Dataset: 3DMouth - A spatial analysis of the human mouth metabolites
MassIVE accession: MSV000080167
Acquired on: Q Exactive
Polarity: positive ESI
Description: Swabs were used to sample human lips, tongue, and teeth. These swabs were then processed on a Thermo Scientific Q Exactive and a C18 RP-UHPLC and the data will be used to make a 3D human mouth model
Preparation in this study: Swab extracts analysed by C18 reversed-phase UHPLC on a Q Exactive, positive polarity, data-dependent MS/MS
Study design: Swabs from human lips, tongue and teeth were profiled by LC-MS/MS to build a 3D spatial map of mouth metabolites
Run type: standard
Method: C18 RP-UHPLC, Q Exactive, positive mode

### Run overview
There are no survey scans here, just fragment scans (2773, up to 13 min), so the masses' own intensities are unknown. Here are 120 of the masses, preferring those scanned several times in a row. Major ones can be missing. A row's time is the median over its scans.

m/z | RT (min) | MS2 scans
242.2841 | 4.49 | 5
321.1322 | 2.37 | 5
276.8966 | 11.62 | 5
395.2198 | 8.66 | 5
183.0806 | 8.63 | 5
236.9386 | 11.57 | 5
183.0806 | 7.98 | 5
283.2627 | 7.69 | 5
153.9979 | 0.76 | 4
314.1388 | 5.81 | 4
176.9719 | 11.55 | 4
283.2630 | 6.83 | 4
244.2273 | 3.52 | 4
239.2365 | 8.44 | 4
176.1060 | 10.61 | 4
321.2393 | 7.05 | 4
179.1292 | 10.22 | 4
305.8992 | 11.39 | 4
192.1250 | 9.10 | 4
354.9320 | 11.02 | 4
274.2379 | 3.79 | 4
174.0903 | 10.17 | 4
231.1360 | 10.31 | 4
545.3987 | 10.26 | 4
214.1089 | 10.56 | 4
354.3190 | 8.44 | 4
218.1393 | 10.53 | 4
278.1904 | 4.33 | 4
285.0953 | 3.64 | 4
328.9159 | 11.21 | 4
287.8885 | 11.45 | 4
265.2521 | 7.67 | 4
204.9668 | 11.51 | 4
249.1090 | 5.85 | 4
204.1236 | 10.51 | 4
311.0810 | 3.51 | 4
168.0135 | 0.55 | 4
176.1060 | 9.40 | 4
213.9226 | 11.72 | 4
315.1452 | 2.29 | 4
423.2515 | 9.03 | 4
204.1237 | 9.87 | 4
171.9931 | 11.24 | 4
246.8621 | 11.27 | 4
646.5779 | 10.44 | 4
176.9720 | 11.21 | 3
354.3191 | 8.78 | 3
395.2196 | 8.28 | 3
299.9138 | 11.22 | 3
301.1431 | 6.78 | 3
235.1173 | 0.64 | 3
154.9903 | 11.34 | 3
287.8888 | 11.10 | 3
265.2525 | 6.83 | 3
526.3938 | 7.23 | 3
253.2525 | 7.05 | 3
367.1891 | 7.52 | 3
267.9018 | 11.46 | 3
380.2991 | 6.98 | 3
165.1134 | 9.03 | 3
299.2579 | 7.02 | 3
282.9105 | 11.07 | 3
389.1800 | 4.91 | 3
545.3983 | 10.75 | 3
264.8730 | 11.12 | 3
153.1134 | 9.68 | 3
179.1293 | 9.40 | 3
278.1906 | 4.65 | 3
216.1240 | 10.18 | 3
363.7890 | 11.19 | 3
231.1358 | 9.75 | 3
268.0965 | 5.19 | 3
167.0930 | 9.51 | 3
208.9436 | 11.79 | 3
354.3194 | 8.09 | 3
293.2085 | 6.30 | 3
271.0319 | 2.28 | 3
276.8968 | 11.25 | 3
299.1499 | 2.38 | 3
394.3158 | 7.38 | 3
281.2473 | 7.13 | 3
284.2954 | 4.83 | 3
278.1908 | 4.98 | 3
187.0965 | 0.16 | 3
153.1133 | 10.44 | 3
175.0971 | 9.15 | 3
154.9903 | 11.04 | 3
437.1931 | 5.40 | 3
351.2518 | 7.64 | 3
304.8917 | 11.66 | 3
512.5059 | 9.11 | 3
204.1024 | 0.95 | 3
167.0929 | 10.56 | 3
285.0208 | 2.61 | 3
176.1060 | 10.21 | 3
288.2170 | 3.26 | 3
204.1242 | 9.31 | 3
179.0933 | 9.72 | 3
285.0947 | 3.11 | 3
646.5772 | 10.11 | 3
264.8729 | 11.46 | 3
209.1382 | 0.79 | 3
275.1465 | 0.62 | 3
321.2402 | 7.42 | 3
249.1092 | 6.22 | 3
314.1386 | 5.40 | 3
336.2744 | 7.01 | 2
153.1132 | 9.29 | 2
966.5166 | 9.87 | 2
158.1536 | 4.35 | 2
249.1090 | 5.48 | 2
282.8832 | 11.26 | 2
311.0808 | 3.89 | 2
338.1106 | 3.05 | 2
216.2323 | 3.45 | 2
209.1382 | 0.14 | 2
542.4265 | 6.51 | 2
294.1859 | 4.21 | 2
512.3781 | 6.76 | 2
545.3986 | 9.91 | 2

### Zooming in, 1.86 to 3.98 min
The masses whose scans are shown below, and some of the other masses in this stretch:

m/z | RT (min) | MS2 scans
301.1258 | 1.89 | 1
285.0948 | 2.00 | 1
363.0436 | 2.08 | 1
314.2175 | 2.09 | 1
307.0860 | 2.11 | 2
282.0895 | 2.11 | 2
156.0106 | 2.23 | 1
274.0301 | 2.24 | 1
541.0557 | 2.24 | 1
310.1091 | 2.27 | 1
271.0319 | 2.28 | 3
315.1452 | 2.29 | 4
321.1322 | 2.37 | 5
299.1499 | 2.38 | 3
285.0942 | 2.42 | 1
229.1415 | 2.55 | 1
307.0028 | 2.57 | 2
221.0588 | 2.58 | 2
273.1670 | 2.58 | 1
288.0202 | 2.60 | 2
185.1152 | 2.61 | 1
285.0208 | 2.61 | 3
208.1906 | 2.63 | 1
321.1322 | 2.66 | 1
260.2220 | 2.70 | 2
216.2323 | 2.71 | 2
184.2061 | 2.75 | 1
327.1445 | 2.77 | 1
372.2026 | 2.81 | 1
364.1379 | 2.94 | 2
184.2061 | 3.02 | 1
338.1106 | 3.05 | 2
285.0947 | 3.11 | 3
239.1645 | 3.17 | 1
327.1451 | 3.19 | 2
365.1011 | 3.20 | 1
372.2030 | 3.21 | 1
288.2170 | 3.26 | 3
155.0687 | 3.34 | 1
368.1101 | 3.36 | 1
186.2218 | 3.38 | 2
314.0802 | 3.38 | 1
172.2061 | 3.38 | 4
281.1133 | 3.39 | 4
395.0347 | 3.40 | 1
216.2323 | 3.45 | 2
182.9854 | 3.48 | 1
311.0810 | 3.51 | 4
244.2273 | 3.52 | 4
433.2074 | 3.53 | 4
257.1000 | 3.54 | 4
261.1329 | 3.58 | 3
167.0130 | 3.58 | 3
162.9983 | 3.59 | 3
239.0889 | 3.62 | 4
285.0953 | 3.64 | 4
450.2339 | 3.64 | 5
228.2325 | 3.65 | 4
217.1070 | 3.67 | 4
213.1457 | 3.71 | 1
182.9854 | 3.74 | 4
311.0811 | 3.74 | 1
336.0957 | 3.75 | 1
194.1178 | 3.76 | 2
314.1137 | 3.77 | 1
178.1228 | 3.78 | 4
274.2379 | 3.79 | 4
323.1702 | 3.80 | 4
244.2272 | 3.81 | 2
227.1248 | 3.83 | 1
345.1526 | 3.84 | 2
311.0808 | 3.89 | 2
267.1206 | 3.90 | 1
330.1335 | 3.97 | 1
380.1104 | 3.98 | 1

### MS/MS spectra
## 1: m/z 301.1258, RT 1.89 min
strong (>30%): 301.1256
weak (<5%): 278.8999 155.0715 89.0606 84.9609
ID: C12H22NaO7+; most likely C12H22O7 as [M+Na]+. No structure assigned. Another ion of the same compound would help confirm this.
Fragment ions: 89.0606: C4H9O2+; 155.0715: C8H11O3+; 301.1256: precursor

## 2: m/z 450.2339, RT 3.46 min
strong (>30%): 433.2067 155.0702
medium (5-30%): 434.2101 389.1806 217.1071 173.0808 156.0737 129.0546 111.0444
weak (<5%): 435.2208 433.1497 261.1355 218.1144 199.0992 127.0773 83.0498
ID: [M+NH4]+ of C20H32O10, probably 1,4,7,14,17,20-hexaoxacyclohexacosane-8,13,21,26-tetrone, O=C1CCCCC(=O)OCCOCCOC(=O)CCCCC(=O)OCCOCCO1. Likely class: Carboxylic acids and derivatives.
Candidates for C20H32O10 [M+NH4]+, with the chance of each: 1,4,7,14,17,20-hexaoxacyclohexacosane-8,13,21,26-tetrone, O=C1CCCCC(=O)OCCOCCOC(=O)CCCCC(=O)OCCOCCO1: 0.74; not listed: 0.26
Fragment ions: 83.0498: C5H7O+; 111.0444: C6H7O2+; 127.0773: C7H11O2+; 129.0546: C6H9O3+; 155.0702: C8H11O3+; 173.0808: C8H13O4+; 217.1071: C10H17O5+; 389.1806: C18H29O9+ (loss of C2H7NO); 433.2067: C20H33O10+ (loss of NH3)

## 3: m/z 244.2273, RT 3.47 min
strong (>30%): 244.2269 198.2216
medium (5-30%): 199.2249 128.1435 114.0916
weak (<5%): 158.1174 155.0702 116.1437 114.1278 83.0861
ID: C14H30NO2+; most likely C14H29NO2 as [M+H]+. No structure assigned. Likely class: Carboxylic acids and derivatives. A better scan would help confirm this.
Fragment ions: 83.0861: C6H11+; 114.0916: C6H12NO+; 128.1435: C8H18N+; 158.1174: C8H16NO2+ (loss of C6H14); 198.2216: C13H28N+ (loss of CH2O2); 244.2269: precursor

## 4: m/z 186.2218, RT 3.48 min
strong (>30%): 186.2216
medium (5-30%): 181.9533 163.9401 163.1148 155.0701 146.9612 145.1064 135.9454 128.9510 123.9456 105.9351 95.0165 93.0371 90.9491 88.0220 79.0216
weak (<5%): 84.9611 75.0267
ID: No confident match or formula.

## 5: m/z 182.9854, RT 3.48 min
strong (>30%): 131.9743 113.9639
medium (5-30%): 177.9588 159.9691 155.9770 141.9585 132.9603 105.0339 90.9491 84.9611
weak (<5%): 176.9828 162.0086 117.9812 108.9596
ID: Reads as inorganic or metal-containing ion.

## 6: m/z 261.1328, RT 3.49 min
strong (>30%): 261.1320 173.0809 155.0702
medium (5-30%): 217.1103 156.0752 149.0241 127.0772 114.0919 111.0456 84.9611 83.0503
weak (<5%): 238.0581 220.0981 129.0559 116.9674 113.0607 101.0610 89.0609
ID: Reads as magnesium adduct ion (MgC12H19N3O2+).

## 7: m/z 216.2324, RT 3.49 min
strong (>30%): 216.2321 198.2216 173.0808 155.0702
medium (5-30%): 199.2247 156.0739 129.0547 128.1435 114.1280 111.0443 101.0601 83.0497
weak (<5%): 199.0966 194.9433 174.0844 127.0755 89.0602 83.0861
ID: Precursor loses H2O to 198.2216. Fragments with one fitting formula: 128.1435 C8H18N+, 114.1280 C7H16N+.

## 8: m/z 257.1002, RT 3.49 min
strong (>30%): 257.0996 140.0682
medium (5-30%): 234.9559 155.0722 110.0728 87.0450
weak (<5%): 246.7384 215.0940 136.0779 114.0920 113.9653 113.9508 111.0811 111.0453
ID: Ion formula C10H18NaO6+; adduct and structure open. Another ion of the same compound would help confirm this.

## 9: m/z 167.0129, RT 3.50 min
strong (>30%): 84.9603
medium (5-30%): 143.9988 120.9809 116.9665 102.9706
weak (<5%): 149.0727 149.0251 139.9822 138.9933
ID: Reads as inorganic or metal-containing ion.

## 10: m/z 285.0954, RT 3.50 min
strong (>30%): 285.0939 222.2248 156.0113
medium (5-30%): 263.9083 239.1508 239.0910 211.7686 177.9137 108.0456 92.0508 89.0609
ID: Ion formula probably C11H18NaO7+. Another ion of the same compound would help confirm this.

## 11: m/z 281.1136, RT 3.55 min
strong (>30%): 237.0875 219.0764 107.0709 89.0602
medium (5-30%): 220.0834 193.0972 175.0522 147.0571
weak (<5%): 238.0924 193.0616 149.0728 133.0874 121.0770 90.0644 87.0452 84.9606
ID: Tentative formulas, best first: C13H17N2O5+, score 0.77. The first would be C13H16N2O5 as [M+H]+. Assuming C13H17N2O5+: assigned product ions: 237.0875 C11H13N2O4+, 219.0764 C11H11N2O3+, 193.0972 C10H13N2O2+, 175.0522 C9H7N2O2+, 147.0571 C8H7N2O+, 107.0709 C4H11O3+, 89.0602 C4H9O2+.

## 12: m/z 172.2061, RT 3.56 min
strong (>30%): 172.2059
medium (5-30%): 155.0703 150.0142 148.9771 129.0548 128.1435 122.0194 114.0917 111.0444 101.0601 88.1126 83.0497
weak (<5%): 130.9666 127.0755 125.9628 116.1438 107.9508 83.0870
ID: Ion formula probably C11H26N+. This spectrum alone may not be enough to confirm it.

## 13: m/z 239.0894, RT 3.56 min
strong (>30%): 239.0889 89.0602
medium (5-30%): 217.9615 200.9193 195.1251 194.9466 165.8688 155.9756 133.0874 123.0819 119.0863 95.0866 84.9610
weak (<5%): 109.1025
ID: [M+Na]+ of C10H16O5; best candidate, uncertain: Lactone G (AA-DEG), O=C1CCCCC(=O)OCCOCCO1. Another ion of the same compound would help confirm this.
Fragment ions: 89.0602: C4H9O2+; 95.0866: C7H11+; 109.1025: C8H13+; 119.0863: C9H11+; 123.0819: C8H11O+; 133.0874: C6H13O3+; 239.0889: precursor

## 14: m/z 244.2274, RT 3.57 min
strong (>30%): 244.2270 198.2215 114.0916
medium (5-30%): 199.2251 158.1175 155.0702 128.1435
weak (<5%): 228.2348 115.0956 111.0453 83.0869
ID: Ion formula probably C14H30NO2+. A better scan would help confirm this.
Fragment ions: 83.0869: C6H11+; 114.0916: C6H12NO+; 128.1435: C8H18N+; 158.1175: C8H16NO2+ (loss of C6H14); 198.2215: C13H28N+ (loss of CH2O2); 244.2270: precursor

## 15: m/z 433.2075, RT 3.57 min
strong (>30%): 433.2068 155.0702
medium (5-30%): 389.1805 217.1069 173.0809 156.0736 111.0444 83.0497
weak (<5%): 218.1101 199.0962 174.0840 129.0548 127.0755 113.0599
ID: [M+H]+ of C20H32O10; best candidate, uncertain: 1,4,7,14,17,20-hexaoxacyclohexacosane-8,13,21,26-tetrone, O=C1CCCCC(=O)OCCOCCOC(=O)CCCCC(=O)OCCOCCO1. Likely class: Carboxylic acids and derivatives.
Candidates for C20H32O10 [M+H]+, with the chance of each: 1,4,7,14,17,20-hexaoxacyclohexacosane-8,13,21,26-tetrone, O=C1CCCCC(=O)OCCOCCOC(=O)CCCCC(=O)OCCOCCO1: 0.67; not listed: 0.33
Fragment ions: 83.0497: C5H7O+; 111.0444: C6H7O2+; 127.0755: C7H11O2+; 129.0548: C6H9O3+; 155.0702: C8H11O3+; 173.0809: C8H13O4+; 217.1069: C10H17O5+; 389.1805: C18H29O9+ (loss of C2H4O); 433.2068: precursor

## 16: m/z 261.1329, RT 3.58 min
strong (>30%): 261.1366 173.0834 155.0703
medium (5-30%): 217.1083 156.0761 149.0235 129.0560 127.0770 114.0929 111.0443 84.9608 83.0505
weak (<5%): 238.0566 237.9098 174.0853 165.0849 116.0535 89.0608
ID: Reads as magnesium adduct ion (MgC12H19N3O2+).

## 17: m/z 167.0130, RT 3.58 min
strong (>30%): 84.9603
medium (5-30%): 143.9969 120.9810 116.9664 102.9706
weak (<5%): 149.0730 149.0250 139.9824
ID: Reads as inorganic or metal-containing ion.

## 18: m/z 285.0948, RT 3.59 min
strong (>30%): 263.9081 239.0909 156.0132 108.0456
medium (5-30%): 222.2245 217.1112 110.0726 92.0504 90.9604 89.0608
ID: Precursor loses CH2O2 to 239.0909. Fragments with one fitting formula: 92.0504 C6H6N+, 89.0608 C4H9O2+. Often a marker: 89.0608 (polyethylene glycol unit); isomers are possible.

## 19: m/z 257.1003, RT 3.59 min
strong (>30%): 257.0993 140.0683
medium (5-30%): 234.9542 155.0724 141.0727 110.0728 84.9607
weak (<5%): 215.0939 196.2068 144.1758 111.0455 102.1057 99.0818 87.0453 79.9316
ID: Ion formula C10H18NaO6+; adduct and structure open. Another ion of the same compound would help confirm this.

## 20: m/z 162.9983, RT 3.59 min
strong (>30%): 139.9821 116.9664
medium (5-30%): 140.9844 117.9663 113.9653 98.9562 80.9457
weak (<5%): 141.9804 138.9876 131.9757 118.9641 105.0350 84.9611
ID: Reads as inorganic or metal-containing ion.

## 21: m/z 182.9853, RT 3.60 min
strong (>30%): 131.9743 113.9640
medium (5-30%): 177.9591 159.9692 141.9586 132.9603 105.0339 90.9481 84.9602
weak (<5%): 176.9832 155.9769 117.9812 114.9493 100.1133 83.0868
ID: Reads as inorganic or metal-containing ion.

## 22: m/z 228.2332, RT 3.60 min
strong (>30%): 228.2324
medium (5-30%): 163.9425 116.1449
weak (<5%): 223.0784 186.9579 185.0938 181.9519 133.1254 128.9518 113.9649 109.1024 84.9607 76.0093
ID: C14H30NO+; most likely C14H29NO as [M+H]+. No structure assigned.

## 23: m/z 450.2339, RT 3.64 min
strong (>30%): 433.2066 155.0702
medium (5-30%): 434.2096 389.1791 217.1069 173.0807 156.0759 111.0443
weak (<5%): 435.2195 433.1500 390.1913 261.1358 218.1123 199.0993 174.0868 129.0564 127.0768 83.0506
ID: [M+NH4]+ of C20H32O10, probably 1,4,7,14,17,20-hexaoxacyclohexacosane-8,13,21,26-tetrone, O=C1CCCCC(=O)OCCOCCOC(=O)CCCCC(=O)OCCOCCO1. Likely class: Carboxylic acids and derivatives.
Candidates for C20H32O10 [M+NH4]+, with the chance of each: 1,4,7,14,17,20-hexaoxacyclohexacosane-8,13,21,26-tetrone, O=C1CCCCC(=O)OCCOCCOC(=O)CCCCC(=O)OCCOCCO1: 0.74; not listed: 0.26
Fragment ions: 83.0506: C5H7O+; 111.0443: C6H7O2+; 155.0702: C8H11O3+; 173.0807: C8H13O4+; 217.1069: C10H17O5+; 433.2066: C20H33O10+ (loss of NH3)

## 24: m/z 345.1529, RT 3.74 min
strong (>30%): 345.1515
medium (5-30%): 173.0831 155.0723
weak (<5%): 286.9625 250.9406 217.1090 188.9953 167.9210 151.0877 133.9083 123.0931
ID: Ion formula C14H26NaO8+; adduct and structure open. Likely class: Fatty Acyls. Another ion of the same compound would help confirm this.
Fragment ions: 155.0723: C8H11O3+; 173.0831: C8H13O4+; 217.1090: C10H17O5+; 345.1515: precursor

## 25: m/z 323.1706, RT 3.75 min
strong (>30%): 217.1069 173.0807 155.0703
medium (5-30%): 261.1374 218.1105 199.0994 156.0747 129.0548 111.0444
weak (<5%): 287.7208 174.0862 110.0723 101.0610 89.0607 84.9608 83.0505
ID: Ion formula C14H27O8+; adduct and structure open. Likely class: Fatty Acyls.
Fragment ions: 83.0505: C5H7O+; 111.0444: C6H7O2+; 129.0548: C6H9O3+; 155.0703: C8H11O3+; 173.0807: C8H13O4+; 217.1069: C10H17O5+

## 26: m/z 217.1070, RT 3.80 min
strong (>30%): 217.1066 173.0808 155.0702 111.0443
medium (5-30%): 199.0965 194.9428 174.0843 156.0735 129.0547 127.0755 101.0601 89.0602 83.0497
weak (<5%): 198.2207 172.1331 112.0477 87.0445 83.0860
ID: Ion formula C10H17O5+; adduct and structure open.
Fragment ions: 83.0497: C5H7O+; 83.0860: C6H11+; 89.0602: C4H9O2+; 101.0601: C5H9O2+; 111.0443: C6H7O2+; 127.0755: C7H11O2+ (loss of C3H6O3); 129.0547: C6H9O3+ (loss of C4H8O2); 155.0702: C8H11O3+ (loss of C2H6O2); 173.0808: C8H13O4+ (loss of C2H4O); 199.0965: C10H15O4+ (loss of H2O); 217.1066: precursor

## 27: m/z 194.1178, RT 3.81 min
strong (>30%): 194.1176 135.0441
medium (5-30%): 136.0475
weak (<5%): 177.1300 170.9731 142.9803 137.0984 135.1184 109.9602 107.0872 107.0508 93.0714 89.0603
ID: Ion formula C11H16NO2+; adduct and structure open.
Fragment ions: 107.0508: C7H7O+ (loss of C4H9NO); 135.0441: C8H7O2+ (loss of C3H9N); 194.1176: precursor

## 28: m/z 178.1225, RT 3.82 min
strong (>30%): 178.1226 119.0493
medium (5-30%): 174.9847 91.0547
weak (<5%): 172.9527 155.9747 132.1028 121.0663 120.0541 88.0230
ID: Ion formula C11H16NO+; adduct and structure open.
Fragment ions: 91.0547: C7H7+ (loss of C4H9NO); 119.0493: C8H7O+ (loss of C3H9N); 178.1226: precursor

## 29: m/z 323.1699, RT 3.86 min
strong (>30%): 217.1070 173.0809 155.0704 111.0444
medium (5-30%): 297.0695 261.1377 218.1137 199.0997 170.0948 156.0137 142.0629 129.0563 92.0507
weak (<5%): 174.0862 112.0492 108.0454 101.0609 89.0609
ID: Ion formula C14H27O8+; adduct and structure open. Likely class: Fatty Acyls.
Fragment ions: 111.0444: C6H7O2+; 129.0563: C6H9O3+; 155.0704: C8H11O3+; 173.0809: C8H13O4+; 217.1070: C10H17O5+

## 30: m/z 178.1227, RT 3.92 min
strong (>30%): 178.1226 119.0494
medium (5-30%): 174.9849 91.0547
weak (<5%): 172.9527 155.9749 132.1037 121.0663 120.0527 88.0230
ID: Ion formula C11H16NO+; adduct and structure open.
Fragment ions: 91.0547: C7H7+ (loss of C4H9NO); 119.0494: C8H7O+ (loss of C3H9N); 178.1226: precursor

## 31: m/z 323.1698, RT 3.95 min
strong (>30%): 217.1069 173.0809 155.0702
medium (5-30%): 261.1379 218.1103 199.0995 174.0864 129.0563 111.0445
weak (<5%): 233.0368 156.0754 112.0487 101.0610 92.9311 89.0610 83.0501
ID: Ion formula C14H27O8+; adduct and structure open. Likely class: Fatty Acyls.
Fragment ions: 83.0501: C5H7O+; 111.0445: C6H7O2+; 129.0563: C6H9O3+; 155.0702: C8H11O3+; 173.0809: C8H13O4+; 217.1069: C10H17O5+

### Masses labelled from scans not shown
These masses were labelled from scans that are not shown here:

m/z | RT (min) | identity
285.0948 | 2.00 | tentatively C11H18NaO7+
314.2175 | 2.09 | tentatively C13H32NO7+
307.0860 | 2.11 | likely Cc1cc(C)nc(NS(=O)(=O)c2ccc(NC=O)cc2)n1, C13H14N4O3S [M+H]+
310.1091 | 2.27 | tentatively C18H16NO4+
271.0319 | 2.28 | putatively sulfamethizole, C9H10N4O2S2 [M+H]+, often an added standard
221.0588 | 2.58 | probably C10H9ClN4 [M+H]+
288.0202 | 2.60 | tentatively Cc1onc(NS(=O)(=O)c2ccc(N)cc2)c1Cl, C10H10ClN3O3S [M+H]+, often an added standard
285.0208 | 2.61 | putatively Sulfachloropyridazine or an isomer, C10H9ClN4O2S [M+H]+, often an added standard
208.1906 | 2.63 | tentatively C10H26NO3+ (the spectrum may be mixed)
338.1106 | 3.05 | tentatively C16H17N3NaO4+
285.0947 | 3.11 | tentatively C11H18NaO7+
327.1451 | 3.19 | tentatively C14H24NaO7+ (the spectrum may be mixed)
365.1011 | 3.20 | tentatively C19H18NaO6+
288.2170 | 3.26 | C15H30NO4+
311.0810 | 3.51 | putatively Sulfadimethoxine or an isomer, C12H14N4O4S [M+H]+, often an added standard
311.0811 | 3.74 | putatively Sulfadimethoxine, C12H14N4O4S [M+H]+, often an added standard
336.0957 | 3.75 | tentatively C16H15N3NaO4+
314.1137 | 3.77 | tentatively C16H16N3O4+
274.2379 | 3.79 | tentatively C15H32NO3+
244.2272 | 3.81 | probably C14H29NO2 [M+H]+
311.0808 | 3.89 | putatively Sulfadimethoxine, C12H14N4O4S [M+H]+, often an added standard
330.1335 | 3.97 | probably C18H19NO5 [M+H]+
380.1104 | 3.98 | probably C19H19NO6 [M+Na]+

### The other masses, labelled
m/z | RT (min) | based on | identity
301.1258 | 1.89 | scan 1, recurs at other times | probably C12H22O7 [M+Na]+ (perhaps background, or a peak's tail)
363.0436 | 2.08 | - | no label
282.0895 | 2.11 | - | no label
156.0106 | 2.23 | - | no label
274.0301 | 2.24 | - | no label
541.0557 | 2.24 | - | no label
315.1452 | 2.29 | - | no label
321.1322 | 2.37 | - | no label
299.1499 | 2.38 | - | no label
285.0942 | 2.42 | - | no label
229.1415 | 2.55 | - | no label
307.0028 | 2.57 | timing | probably [M+Na]+ of the molecule that gives 285.0208 (putatively Sulfachloropyridazine or an isomer), often an added standard
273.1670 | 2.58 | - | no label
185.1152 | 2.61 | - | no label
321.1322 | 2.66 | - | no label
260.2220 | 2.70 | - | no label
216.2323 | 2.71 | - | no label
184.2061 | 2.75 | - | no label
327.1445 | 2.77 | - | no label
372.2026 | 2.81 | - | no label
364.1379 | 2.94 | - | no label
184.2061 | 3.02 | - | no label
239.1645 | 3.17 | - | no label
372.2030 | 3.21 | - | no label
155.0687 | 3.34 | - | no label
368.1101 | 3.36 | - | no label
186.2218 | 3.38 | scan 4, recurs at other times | no label (perhaps background, or a peak's tail)
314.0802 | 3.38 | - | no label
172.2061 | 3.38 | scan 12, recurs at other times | tentatively C11H26N+ (perhaps background, or a peak's tail)
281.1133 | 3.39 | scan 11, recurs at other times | no label (perhaps background, or a peak's tail)
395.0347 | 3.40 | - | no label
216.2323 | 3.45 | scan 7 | no label
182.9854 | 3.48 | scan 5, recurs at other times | probably an inorganic or metal-containing ion (perhaps background, or a peak's tail)
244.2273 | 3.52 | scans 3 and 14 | probably C14H29NO2 [M+H]+
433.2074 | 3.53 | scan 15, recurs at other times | tentatively 1,4,7,14,17,20-hexaoxacyclohexacosane-8,13,21,26-tetrone, C20H32O10 [M+H]+, usually a lab contaminant (perhaps background, or a peak's tail)
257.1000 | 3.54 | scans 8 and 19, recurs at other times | probably C10H18NaO6+ (perhaps background, or a peak's tail)
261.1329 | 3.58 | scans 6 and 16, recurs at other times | probably a magnesium adduct ion (perhaps background, or a peak's tail)
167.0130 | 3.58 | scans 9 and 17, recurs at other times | probably an inorganic or metal-containing ion (perhaps background, or a peak's tail)
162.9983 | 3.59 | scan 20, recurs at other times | probably an inorganic or metal-containing ion (perhaps background, or a peak's tail)
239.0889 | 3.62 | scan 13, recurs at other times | tentatively Lactone G (AA-DEG), C10H16O5 [M+Na]+, usually a lab contaminant (perhaps background, or a peak's tail)
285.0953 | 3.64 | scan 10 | tentatively C11H18NaO7+
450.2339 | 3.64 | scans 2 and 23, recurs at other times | likely 1,4,7,14,17,20-hexaoxacyclohexacosane-8,13,21,26-tetrone, C20H32O10 [M+NH4]+, usually a lab contaminant (perhaps background, or a peak's tail)
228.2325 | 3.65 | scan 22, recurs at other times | probably C14H29NO [M+H]+ (perhaps background, or a peak's tail)
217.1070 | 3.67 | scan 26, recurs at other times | C10H17O5+ (perhaps background, or a peak's tail)
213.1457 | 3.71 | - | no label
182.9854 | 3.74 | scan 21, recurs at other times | probably an inorganic or metal-containing ion (perhaps background, or a peak's tail)
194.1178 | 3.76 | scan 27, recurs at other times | C11H16NO2+ (perhaps background, or a peak's tail)
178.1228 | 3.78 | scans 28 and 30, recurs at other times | C11H16NO+ (perhaps background, or a peak's tail)
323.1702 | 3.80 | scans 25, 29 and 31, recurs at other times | C14H27O8+ (perhaps background, or a peak's tail)
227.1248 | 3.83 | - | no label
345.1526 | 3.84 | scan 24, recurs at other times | probably C14H26NaO8+ (perhaps background, or a peak's tail)
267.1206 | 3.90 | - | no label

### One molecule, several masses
- At 2.61 min, 2 masses probably come from one molecule, putatively Sulfachloropyridazine or an isomer (C10H9ClN4O2S), often an added standard: 285.0208 [M+H]+ and 307.0028 [M+Na]+.